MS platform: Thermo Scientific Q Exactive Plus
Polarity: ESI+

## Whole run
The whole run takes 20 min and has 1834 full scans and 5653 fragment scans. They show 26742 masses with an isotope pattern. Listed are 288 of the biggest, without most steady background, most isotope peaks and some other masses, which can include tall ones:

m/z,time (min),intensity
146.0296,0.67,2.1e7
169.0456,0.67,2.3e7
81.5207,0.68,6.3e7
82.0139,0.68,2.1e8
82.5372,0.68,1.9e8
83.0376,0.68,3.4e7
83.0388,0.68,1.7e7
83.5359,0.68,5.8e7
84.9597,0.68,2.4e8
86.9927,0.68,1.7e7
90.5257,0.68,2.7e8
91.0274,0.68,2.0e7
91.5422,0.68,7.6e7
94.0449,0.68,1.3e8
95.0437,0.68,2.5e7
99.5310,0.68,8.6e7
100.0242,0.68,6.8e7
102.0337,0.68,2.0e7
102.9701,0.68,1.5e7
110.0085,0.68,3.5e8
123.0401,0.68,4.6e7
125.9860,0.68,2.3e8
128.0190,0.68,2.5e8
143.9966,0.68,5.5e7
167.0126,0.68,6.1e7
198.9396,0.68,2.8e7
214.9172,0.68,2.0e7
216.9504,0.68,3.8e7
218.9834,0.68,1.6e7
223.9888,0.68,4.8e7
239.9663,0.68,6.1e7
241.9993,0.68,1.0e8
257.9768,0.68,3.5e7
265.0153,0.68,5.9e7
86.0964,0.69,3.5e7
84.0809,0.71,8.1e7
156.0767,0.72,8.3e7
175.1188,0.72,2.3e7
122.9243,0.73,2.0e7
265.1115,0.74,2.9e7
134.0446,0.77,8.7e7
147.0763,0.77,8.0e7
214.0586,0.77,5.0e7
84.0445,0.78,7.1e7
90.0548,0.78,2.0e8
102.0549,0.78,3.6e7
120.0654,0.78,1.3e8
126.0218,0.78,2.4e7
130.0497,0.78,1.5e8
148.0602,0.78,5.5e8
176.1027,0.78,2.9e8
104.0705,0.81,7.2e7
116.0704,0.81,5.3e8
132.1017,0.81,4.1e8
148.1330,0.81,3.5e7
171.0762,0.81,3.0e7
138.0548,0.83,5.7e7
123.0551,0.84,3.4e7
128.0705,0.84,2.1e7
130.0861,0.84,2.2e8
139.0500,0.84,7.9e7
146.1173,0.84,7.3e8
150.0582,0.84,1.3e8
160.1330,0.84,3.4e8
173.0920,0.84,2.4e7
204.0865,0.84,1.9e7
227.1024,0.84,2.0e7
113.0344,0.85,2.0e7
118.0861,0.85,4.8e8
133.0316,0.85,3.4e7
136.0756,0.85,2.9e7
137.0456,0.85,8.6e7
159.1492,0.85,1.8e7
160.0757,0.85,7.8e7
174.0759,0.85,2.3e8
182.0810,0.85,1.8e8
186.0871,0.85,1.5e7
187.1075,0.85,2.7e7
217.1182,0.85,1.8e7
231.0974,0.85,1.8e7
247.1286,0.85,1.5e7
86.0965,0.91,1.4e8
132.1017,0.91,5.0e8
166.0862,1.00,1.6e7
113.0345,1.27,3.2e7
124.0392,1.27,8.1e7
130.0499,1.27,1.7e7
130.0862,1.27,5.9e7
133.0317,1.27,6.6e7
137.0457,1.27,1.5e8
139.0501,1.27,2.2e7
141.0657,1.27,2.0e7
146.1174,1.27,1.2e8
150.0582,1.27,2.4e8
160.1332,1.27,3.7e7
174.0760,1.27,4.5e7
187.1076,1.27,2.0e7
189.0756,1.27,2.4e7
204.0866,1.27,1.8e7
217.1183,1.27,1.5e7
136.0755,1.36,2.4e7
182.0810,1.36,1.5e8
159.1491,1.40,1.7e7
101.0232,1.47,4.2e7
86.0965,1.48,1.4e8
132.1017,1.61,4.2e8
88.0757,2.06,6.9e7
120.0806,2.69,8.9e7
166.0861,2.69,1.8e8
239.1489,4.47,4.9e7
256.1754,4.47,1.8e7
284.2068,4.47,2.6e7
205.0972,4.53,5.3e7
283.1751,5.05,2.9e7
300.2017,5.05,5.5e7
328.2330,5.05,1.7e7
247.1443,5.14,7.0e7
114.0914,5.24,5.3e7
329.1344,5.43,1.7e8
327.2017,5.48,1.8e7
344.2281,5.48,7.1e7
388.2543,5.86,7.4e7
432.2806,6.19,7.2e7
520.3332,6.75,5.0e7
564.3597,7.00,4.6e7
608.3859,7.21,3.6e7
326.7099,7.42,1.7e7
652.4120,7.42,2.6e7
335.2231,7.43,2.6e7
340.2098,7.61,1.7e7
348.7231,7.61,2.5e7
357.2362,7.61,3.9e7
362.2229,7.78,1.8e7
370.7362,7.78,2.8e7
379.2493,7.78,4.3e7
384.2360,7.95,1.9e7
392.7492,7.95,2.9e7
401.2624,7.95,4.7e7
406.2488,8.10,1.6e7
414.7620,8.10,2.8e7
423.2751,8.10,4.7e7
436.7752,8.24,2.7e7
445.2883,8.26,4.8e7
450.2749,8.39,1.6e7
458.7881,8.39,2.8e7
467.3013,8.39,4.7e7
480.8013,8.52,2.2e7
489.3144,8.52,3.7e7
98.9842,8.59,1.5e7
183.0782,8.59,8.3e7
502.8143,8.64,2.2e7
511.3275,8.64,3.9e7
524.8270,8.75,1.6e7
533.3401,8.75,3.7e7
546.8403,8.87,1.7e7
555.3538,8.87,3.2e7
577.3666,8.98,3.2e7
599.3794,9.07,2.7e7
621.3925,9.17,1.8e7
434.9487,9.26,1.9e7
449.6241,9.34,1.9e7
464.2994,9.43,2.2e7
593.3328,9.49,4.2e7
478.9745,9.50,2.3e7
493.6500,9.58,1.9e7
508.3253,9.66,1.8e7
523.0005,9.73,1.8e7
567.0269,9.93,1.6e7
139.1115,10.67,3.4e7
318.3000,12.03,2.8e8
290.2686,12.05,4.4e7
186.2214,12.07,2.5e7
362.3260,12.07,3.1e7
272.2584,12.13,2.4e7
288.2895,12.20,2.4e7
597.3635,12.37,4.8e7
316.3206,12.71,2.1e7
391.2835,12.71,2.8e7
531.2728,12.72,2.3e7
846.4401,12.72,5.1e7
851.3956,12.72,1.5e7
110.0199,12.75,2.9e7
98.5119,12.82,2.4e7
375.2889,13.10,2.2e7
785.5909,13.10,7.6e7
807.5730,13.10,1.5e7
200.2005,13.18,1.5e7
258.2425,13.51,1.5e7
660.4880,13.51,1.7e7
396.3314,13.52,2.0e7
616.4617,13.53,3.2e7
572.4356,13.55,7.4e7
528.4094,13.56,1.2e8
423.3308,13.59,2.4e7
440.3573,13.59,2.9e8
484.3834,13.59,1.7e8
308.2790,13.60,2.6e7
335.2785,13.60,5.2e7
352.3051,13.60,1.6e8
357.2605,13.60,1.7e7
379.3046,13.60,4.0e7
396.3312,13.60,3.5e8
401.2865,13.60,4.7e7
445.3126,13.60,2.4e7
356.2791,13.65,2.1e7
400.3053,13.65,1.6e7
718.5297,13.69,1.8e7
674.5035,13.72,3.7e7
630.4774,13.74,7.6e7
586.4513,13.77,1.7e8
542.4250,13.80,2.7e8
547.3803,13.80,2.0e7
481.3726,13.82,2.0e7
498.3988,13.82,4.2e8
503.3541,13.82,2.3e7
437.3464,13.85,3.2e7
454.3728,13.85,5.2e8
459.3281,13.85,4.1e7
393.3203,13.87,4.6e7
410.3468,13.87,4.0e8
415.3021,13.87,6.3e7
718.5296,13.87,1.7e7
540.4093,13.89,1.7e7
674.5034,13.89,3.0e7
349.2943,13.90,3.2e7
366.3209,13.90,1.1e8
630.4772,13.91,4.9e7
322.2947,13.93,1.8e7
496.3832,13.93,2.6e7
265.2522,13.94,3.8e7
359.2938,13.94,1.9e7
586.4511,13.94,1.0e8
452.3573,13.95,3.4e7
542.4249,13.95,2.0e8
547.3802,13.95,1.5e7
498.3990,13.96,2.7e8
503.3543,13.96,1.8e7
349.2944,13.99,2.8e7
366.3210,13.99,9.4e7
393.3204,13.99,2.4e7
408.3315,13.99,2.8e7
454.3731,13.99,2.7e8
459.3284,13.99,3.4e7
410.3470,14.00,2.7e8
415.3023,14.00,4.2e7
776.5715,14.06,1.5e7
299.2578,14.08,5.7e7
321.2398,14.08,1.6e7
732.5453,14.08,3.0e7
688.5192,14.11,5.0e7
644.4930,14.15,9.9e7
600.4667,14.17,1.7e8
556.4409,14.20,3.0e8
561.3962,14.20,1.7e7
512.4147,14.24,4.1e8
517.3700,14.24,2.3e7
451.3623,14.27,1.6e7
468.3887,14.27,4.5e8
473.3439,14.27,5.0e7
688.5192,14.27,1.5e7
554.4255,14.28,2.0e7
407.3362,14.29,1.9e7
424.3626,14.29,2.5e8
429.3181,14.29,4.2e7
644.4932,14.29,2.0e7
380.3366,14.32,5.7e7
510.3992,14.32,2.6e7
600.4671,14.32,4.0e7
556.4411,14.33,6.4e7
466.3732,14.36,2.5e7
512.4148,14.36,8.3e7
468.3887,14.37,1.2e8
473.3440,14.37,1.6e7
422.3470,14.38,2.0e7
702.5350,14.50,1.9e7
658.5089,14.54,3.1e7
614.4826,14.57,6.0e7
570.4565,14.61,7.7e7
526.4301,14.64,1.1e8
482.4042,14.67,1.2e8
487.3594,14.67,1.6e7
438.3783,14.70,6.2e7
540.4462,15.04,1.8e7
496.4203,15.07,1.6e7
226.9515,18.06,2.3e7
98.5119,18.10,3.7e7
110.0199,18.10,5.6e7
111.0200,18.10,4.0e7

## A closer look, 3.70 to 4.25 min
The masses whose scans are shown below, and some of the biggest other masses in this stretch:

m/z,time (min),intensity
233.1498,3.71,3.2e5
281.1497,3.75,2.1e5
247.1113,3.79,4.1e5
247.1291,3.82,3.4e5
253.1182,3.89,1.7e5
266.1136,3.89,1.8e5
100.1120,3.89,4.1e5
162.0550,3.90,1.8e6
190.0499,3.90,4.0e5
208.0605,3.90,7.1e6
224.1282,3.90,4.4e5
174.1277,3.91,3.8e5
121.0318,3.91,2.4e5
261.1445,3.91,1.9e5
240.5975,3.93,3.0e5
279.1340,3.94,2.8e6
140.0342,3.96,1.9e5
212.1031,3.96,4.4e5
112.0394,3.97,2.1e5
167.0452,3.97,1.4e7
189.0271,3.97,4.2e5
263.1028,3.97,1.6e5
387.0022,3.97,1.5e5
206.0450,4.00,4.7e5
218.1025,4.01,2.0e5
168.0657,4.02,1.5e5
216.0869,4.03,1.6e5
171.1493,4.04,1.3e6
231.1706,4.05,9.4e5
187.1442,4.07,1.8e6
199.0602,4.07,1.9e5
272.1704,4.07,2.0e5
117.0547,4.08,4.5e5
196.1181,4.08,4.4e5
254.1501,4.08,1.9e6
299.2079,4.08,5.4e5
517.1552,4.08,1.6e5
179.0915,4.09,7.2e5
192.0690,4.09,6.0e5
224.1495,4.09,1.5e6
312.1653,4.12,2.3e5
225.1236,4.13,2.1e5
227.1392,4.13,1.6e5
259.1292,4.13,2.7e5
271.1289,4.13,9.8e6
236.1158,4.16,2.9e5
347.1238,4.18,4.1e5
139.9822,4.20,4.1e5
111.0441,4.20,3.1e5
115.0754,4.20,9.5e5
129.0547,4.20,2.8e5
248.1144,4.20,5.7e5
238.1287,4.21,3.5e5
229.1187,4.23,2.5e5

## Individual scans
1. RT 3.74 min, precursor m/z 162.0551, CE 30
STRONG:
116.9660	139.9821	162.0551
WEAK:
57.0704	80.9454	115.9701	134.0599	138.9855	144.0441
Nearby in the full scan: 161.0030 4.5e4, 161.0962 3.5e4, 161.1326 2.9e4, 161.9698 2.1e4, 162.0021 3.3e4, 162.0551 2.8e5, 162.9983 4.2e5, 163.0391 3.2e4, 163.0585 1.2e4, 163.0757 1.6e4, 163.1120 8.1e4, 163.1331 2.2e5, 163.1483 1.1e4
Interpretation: Ion formula C9H8NO2+; adduct and structure open. A better scan would help confirm this.

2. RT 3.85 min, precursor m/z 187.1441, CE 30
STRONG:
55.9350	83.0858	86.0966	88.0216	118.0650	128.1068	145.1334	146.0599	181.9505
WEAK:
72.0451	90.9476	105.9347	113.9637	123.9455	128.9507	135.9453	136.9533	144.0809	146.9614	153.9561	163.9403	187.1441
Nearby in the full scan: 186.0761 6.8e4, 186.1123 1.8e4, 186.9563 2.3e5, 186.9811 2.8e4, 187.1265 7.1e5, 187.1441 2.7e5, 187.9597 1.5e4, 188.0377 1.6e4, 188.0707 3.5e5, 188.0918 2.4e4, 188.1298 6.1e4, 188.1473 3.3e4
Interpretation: Ion formula C9H19N2O2+; adduct and structure open. Much of the strong signal is not assigned to this ion. The spectrum may be mixed.

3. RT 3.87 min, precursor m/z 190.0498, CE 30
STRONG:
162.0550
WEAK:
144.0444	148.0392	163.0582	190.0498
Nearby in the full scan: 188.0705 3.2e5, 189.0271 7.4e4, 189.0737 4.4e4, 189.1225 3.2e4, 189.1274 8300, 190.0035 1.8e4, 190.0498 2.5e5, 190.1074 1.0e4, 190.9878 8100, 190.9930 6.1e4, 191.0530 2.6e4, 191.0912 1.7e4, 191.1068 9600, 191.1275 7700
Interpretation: Tentatively Kynurenic acid, O=C(O)c1cc(=O)c2ccccc2[nH]1 or a related isomer (C10H7NO3, [M+H]+). Confidence 0.53. Class: Quinolines and derivatives.
Candidates for C10H7NO3 [M+H]+, with the chance of each: 0.39 Kynurenic acid, O=C(O)c1cc(=O)c2ccccc2[nH]1 | 0.05 8-hydroxy-2-quinolinecarboxylic acid, O=C(O)c1ccc2cccc(O)c2n1 | 0.56 none of these
Annotated peaks: 144.0444 C9H6NO+ (CH2O2 lost) | 162.0550 C9H8NO2+ (CO lost) | 190.0498 precursor

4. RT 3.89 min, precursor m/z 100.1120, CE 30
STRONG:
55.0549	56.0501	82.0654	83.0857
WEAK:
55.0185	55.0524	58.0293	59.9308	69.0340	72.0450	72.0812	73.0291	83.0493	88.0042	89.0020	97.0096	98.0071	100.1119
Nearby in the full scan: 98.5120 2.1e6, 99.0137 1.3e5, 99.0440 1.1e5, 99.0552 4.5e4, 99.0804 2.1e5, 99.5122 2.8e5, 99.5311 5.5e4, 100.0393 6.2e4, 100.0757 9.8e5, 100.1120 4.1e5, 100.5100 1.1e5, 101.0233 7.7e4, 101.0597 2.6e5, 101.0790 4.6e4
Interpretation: Ion formula C6H14N+; adduct and structure open. Confidence 0.97.
Annotated peaks: 55.0549 C4H7+ (C2H7N lost) | 56.0501 C3H6N+ (C3H8 lost) | 72.0812 C4H10N+ (C2H4 lost) | 83.0857 C6H11+ (NH3 lost) | 100.1119 precursor

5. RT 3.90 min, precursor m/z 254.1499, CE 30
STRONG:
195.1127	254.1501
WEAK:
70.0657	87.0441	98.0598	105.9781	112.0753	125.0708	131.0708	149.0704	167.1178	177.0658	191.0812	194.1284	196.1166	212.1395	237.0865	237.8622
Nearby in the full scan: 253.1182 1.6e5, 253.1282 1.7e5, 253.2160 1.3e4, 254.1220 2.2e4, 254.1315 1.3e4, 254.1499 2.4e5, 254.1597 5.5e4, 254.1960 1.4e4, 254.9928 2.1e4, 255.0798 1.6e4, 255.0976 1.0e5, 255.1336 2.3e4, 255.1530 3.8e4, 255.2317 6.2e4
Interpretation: Ion formula C12H20N3O3+; adduct and structure open. Confidence 0.99. Class: Carboxylic acids and derivatives.
Annotated peaks: 70.0657 C4H8N+ | 87.0441 C4H7O2+ | 149.0704 C8H9N2O+ | 167.1178 C9H15N2O+ (C3H5NO2 lost) | 177.0658 C9H9N2O2+ | 194.1284 C10H16N3O+ (C2H4O2 lost) | 195.1127 C10H15N2O2+ (C2H5NO lost) | 212.1395 C10H18N3O2+ (C2H2O lost) | 254.1501 precursor

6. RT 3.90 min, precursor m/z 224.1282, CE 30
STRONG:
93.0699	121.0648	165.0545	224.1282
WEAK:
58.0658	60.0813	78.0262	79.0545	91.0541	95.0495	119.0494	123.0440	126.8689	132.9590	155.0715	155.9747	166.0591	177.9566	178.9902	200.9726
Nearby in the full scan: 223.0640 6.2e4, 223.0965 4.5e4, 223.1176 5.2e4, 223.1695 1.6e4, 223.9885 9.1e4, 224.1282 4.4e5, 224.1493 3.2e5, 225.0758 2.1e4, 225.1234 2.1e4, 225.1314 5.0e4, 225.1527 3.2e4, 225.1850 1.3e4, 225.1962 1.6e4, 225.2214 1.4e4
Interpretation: Ion formula C12H18NO3+; adduct and structure open. Confidence 1.00.
Candidates for C12H18NO3 [M]+, with the chance of each: 0.10 tyrosine betaine, C[N+](C)(C)C(Cc1ccc(O)cc1)C(=O)O | 0.05 C[N+](C)(C)CC(OC(=O)O)c1ccccc1 (in silico) | 0.85 none of these
Annotated peaks: 58.0658 C3H8N+ | 60.0813 C3H10N+ | 79.0545 C6H7+ | 91.0541 C7H7+ | 93.0699 C7H9+ | 95.0495 C6H7O+ | 119.0494 C8H7O+ | 121.0648 C8H9O+ | 123.0440 C7H7O2+ | 165.0545 C9H9O3+ (C3H9N lost) | 224.1282 precursor

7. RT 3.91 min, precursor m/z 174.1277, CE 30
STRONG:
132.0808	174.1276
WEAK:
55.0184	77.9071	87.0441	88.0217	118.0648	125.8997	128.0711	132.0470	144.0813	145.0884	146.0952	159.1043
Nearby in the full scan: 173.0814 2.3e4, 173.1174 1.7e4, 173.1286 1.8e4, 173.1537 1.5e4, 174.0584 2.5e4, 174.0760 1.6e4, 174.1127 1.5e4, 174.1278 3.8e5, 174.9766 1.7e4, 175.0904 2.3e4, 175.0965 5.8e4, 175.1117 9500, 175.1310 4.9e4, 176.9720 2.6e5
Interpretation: [M+H]+ of C12H15N, probably 2,2,4-Trimethyl-1,2-dihydroquinoline, CC1=CC(C)(C)Nc2ccccc21. Confidence 0.82. Class: Quinolines and derivatives. A better scan would help confirm this.
Candidates for C12H15N [M+H]+, with the chance of each: 0.82 2,2,4-Trimethyl-1,2-dihydroquinoline, CC1=CC(C)(C)Nc2ccccc21 | 0.18 none of these
Annotated peaks: 118.0648 C8H8N+ (C4H8 lost) | 132.0808 C9H10N+ (C3H6 lost) | 144.0813 C10H10N+ (C2H6 lost) | 145.0884 C10H11N+• | 159.1043 C11H13N+• | 174.1276 precursor

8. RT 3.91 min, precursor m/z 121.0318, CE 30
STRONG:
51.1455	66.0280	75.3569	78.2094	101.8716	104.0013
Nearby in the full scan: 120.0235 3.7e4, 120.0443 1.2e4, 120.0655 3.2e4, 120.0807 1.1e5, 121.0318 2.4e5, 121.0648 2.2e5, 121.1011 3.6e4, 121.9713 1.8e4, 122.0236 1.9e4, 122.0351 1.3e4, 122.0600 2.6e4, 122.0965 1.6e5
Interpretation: Tentative composition C4H9O2S+. Much of the strong signal is not assigned to this ion. The spectrum may be mixed.

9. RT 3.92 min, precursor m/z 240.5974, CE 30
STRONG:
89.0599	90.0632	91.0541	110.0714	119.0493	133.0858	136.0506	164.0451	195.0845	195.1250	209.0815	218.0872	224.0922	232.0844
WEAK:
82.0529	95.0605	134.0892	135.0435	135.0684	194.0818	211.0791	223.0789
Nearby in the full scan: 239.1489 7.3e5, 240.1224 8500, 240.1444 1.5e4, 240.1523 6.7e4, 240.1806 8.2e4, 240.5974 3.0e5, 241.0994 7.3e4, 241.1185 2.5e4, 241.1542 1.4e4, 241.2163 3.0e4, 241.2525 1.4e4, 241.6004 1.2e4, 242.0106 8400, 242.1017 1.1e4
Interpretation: Formula: undetermined. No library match. The spectrum may be mixed.

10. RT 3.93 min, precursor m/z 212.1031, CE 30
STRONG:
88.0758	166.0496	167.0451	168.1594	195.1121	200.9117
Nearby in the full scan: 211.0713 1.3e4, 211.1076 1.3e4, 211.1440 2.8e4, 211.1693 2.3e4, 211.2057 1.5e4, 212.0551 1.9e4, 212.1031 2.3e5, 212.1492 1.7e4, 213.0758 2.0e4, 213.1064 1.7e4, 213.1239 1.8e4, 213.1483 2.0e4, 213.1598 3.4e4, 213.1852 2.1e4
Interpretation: Tentative composition C9H14N3O3+. Confidence 0.54.
Annotated peaks: 88.0758 C4H10NO+ | 166.0496 C8H8NO3+ (CH6N2 lost) | 167.0451 C7H7N2O3+ (C2H7N lost)

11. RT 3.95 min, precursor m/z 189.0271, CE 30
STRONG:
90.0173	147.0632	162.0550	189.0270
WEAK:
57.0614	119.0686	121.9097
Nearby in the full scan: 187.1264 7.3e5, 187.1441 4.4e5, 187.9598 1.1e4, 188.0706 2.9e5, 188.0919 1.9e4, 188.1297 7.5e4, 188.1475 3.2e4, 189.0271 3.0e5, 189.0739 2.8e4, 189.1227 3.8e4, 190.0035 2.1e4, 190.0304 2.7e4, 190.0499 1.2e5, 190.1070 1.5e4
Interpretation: Ion formula C7H6N2NaO3+; adduct and structure open. Another ion of the same compound would help confirm this. Much of the strong signal is not assigned to this ion.

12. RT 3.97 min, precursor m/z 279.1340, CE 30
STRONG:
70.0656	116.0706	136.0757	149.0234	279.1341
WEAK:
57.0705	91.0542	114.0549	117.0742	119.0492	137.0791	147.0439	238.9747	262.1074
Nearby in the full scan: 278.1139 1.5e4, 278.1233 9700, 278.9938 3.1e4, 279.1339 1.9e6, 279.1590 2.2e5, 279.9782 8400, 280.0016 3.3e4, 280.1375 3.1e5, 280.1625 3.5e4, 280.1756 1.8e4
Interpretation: Level 2: tyrosyl-proline | C14H18N2O4 | [M+H]+ | NC(Cc1ccc(O)cc1)C(=O)N1CCCC1C(=O)O. Class: Organic acids and derivatives > Carboxylic acids and derivatives.
Annotated peaks: 70.0656 C4H8N+ pyrrolinium (proline/pyrrolidine immonium) | 91.0542 C7H7+ benzyl/tropylium | 114.0549 C5H8NO2+ (piece *N1CCCC1C(=O)O) | 116.0706 C5H10NO2+ (piece *N1CCCC1C(=O)O) | 119.0492 C8H7O+ | 136.0757 C8H10NO+ tyrosine immonium | 147.0439 C9H7O2+ | 149.0234 C8H5O3+ | 262.1074 C14H16NO4+ (NH3 lost) | 279.1341 precursor

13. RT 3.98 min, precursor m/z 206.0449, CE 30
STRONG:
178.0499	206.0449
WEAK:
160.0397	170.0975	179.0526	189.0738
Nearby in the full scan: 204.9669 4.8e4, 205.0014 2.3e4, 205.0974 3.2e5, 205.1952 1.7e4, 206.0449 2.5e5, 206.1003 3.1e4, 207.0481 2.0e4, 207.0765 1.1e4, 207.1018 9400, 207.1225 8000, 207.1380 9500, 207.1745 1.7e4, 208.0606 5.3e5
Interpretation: Tentatively xanthurenic acid, O=C(O)c1cc(O)c2cccc(O)c2n1 or a related isomer (C10H7NO4, [M+H]+). Confidence 0.54. Class: Quinolines and derivatives.
Candidates for C10H7NO4 [M+H]+, with the chance of each: 0.38 xanthurenic acid, O=C(O)c1cc(O)c2cccc(O)c2n1 | 0.62 none of these
Annotated peaks: 160.0397 C9H6NO2+ (CH2O2 lost) | 178.0499 C9H8NO3+ (CO lost) | 206.0449 precursor

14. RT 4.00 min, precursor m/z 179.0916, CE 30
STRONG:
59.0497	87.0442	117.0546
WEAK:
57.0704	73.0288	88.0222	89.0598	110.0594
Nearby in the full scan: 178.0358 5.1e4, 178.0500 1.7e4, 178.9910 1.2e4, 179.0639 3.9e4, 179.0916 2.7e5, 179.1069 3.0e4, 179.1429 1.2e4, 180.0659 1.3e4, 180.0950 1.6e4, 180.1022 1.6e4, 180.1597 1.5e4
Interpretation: Ion C7H15O5+, likely [M+H]+ of C7H14O5; structure open. Confidence 0.98.
Candidates for C7H14O5 [M+H]+, with the chance of each: 0.07 2-(2-hydroxyethoxy)ethyl 2-methoxyacetate, COCC(=O)OCCOCCO | 0.06 methyl 2-[2-(2-hydroxyethoxy)ethoxy]acetate, COC(=O)COCCOCCO | 0.87 none of these
Annotated peaks: 59.0497 C3H7O+ | 73.0288 C3H5O2+ | 87.0442 C4H7O2+ (C3H8O3 lost) | 89.0598 C4H9O2+ (C3H6O3 lost) | 117.0546 C5H9O3+ (C2H6O2 lost)

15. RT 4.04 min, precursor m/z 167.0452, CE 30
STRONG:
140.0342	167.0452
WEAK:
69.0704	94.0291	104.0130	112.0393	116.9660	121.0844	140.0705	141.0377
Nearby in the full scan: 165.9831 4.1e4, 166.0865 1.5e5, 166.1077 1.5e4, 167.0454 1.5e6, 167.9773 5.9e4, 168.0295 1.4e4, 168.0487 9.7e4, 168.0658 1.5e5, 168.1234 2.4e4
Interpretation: Ion C7H7N2O3+, likely [M+H]+ of C7H6N2O3; structure open. Confidence 0.99. Class: Pyridines and derivatives.
Candidates for C7H6N2O3 [M+H]+, with the chance of each: 0.09 2-carbamoylpyridine-4-carboxylic acid, NC(=O)c1cc(C(=O)O)ccn1 | 0.06 6-carbamoylpyridine-2-carboxylic acid, NC(=O)c1cccc(C(=O)O)n1 | 0.85 none of these
Annotated peaks: 140.0342 C6H6NO3+ (HCN lost) | 167.0452 precursor

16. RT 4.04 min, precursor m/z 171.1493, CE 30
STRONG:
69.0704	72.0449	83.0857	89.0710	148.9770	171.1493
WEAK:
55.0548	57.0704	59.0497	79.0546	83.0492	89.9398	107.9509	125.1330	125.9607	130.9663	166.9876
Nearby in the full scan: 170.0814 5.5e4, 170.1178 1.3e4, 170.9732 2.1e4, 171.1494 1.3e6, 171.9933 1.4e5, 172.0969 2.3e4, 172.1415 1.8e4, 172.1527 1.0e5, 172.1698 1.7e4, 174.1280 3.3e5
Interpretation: Ion C9H19N2O+, likely [M+H]+ of C9H18N2O; structure open. Confidence 0.88.
Candidates for C9H18N2O [M+H]+, with the chance of each: 0.27 3-Cyclohexyl-1,1-dimethylurea, CN(C)C(=O)NC1CCCCC1 | 0.73 none of these
Annotated peaks: 55.0548 C4H7+ | 69.0704 C5H9+ | 72.0449 C3H6NO+ (C6H13N lost) | 83.0857 C6H11+ (C3H8N2O lost) | 89.0710 C3H9N2O+ (C6H10 lost) | 171.1493 precursor

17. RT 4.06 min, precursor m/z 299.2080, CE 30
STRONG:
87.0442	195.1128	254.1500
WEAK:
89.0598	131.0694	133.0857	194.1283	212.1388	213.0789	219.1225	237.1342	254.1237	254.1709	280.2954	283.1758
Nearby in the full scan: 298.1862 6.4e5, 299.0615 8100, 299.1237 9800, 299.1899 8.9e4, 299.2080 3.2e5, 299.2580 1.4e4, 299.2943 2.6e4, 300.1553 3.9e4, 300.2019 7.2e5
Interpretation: Tentative composition C14H27N4O3+. Confidence 0.70.
Annotated peaks: 87.0442 C4H7O2+ | 194.1283 C10H16N3O+ | 195.1128 C10H15N2O2+ | 212.1388 C10H18N3O2+ (C4H9NO lost) | 237.1342 C11H17N4O2+ | 254.1500 C12H20N3O3+ (C2H7N lost) | 283.1758 C13H23N4O3+ (CH4 lost)

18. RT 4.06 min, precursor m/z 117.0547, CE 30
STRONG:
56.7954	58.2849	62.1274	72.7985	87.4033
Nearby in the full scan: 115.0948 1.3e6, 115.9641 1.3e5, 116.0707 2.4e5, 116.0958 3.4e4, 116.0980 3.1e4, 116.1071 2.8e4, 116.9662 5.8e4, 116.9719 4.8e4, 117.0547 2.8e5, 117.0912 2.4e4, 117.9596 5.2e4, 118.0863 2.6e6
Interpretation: Tentative composition C5H9O3+. A better scan would help confirm this. Much of the strong signal is not assigned to this ion.

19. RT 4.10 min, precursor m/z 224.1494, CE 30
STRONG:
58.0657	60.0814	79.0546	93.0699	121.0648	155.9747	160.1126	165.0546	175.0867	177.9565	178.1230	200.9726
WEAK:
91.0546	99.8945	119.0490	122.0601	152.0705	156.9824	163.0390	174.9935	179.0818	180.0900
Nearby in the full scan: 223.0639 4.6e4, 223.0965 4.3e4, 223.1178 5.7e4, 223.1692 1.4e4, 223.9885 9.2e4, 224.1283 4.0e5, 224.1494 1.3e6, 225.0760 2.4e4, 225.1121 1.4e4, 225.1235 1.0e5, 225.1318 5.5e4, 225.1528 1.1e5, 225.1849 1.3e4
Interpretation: Fragments with one fitting formula: 60.0814 C3H10N+, 58.0657 C3H8N+. Formula: undetermined. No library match.

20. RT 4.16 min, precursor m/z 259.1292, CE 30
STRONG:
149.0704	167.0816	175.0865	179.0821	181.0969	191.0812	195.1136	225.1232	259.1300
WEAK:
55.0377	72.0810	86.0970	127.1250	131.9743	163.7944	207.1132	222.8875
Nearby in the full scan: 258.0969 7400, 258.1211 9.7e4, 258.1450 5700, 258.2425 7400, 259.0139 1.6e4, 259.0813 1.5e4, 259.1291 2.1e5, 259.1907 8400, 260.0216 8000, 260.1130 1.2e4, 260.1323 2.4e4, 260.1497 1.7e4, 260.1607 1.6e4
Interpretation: Mass differences fit CH2O2 + H2O to 195.1136. Formula candidates: C11H19N2O5+, score 0.74. Top candidate: [M+H]+ of C11H18N2O5. Under C11H19N2O5+: fragment formulas: 195.1136 C10H15N2O2+, 191.0812 C10H11N2O2+, 181.0969 C9H13N2O2+, 179.0821 C9H11N2O2+, 175.0865 C10H11N2O+, 167.0816 C8H11N2O2+, 149.0704 C8H9N2O+, 86.0970 C5H12N+, 72.0810 C4H10N+. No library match.

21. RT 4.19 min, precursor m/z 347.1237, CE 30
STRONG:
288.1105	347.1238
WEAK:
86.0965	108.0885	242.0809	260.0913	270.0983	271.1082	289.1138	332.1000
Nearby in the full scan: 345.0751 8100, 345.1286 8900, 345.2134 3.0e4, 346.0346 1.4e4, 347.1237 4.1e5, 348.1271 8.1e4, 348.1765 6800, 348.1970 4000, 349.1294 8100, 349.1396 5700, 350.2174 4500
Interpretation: Level 4: C17H18N2O6 | [M+H]+.
Annotated peaks: 242.0809 C14H12NO3+ | 260.0913 C14H14NO4+ (C3H5NO2 lost) | 270.0983 C12H16NO6+ (C5H3N lost) | 288.1105 C15H16N2O4+• | 347.1238 precursor

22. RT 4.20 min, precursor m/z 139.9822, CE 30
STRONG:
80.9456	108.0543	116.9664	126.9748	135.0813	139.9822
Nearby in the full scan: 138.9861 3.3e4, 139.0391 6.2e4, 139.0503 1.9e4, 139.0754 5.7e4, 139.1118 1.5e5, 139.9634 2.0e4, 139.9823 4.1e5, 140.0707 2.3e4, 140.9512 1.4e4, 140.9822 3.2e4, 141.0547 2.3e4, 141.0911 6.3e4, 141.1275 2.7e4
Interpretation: Reads as inorganic or metal-containing ion. Confidence 0.65.

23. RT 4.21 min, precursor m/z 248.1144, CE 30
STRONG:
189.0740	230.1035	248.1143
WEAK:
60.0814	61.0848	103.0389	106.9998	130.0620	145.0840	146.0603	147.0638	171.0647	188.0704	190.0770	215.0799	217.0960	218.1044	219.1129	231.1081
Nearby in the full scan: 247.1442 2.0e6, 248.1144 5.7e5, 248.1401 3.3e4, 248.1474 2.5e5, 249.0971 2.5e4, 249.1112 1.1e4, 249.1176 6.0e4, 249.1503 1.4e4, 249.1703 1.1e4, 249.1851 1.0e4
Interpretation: Ion formula C10H19N2O3S+; adduct and structure open. What was isolated is the M+1 isotope of that ion.

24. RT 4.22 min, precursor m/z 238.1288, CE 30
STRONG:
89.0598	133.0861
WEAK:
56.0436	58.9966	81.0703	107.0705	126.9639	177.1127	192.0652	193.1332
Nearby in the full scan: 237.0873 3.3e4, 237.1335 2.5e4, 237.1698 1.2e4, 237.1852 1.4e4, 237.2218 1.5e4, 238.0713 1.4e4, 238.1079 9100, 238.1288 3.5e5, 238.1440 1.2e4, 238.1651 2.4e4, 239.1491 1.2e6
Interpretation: Tentative composition C9H20NO6+. Confidence 0.77.
Candidates, with the chance of each: 0.17 2-[2-[2-(2-hydroxyethoxy)ethoxy]ethoxy]ethyl carbamate, NC(=O)OCCOCCOCCOCCO as [M+H]+ | 0.07 OCCOCCOCCOC1OC2OC12 as [M+NH4]+ | 0.76 none of these
Annotated peaks: 89.0598 C4H9O2+

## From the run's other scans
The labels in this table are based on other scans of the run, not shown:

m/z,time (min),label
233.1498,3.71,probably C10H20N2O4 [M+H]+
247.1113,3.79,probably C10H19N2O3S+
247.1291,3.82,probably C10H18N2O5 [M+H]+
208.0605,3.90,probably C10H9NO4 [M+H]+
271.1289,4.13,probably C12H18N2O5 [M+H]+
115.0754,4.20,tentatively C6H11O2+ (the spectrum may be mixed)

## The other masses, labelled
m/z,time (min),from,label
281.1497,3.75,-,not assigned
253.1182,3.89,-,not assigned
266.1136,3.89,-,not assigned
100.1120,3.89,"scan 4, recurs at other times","C6H14N+ (perhaps background, or a peak's tail)"
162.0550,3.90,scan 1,probably C9H8NO2+
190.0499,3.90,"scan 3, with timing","tentatively Kynurenic acid or an isomer, C10H7NO3 [M+H]+, though it may just be [M+H-H2O]+ of the molecule that gives 208.0605 (C10H9NO4)"
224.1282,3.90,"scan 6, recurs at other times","C12H18NO3+ (perhaps background, or a peak's tail)"
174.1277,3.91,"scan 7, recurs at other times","likely 2,2,4-Trimethyl-1,2-dihydroquinoline, C12H15N [M+H]+, usually a lab contaminant (perhaps background, or a peak's tail)"
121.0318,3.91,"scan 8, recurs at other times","tentatively C4H9O2S+ (the spectrum may be mixed) (perhaps background, or a peak's tail)"
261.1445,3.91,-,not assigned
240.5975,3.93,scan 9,not assigned
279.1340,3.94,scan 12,"putatively tyrosyl-proline, C14H18N2O4 [M+H]+"
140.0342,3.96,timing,probably an in-source fragment of the molecule that gives 167.0452 (C7H6N2O3)
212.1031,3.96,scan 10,tentatively C9H14N3O3+
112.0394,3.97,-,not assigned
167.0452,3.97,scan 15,probably C7H6N2O3 [M+H]+
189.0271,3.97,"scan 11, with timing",probably [M+Na]+ of the molecule that gives 167.0452 (C7H6N2O3)
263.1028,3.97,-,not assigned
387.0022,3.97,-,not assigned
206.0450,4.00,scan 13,"tentatively xanthurenic acid or an isomer, C10H7NO4 [M+H]+"
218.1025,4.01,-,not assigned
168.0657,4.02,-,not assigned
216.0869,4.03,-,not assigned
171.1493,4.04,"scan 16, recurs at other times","probably C9H18N2O [M+H]+ (perhaps background, or a peak's tail)"
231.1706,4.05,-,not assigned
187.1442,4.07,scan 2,probably C9H19N2O2+ (the spectrum may be mixed)
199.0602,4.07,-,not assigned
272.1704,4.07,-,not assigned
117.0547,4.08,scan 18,tentatively C5H9O3+ (the spectrum may be mixed)
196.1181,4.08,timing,probably [M+NH4]+ of the molecule that gives 179.0915 (C7H14O5)
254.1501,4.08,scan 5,C12H20N3O3+
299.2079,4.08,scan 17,tentatively C14H27N4O3+
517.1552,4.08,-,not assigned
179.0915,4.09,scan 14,probably C7H14O5 [M+H]+
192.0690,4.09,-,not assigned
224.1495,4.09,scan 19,not assigned
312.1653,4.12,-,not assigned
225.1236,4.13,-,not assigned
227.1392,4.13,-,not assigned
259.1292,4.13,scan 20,not assigned
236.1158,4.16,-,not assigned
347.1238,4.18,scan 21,probably C17H18N2O6 [M+H]+
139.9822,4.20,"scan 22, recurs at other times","probably an inorganic or metal-containing ion (perhaps background, or a peak's tail)"
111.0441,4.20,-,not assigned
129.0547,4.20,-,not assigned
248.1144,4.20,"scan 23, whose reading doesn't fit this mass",not assigned
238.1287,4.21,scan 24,tentatively C9H20NO6+
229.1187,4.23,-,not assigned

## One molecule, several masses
- At 3.97 min, 3 masses probably come from one molecule, C7H6N2O3: 167.0452 [M+H]+, 189.0271 [M+Na]+ and 140.0342 fragment.
- At 4.09 min, 2 masses probably come from one molecule, C7H14O5: 179.0915 [M+H]+ and 196.1181 [M+NH4]+.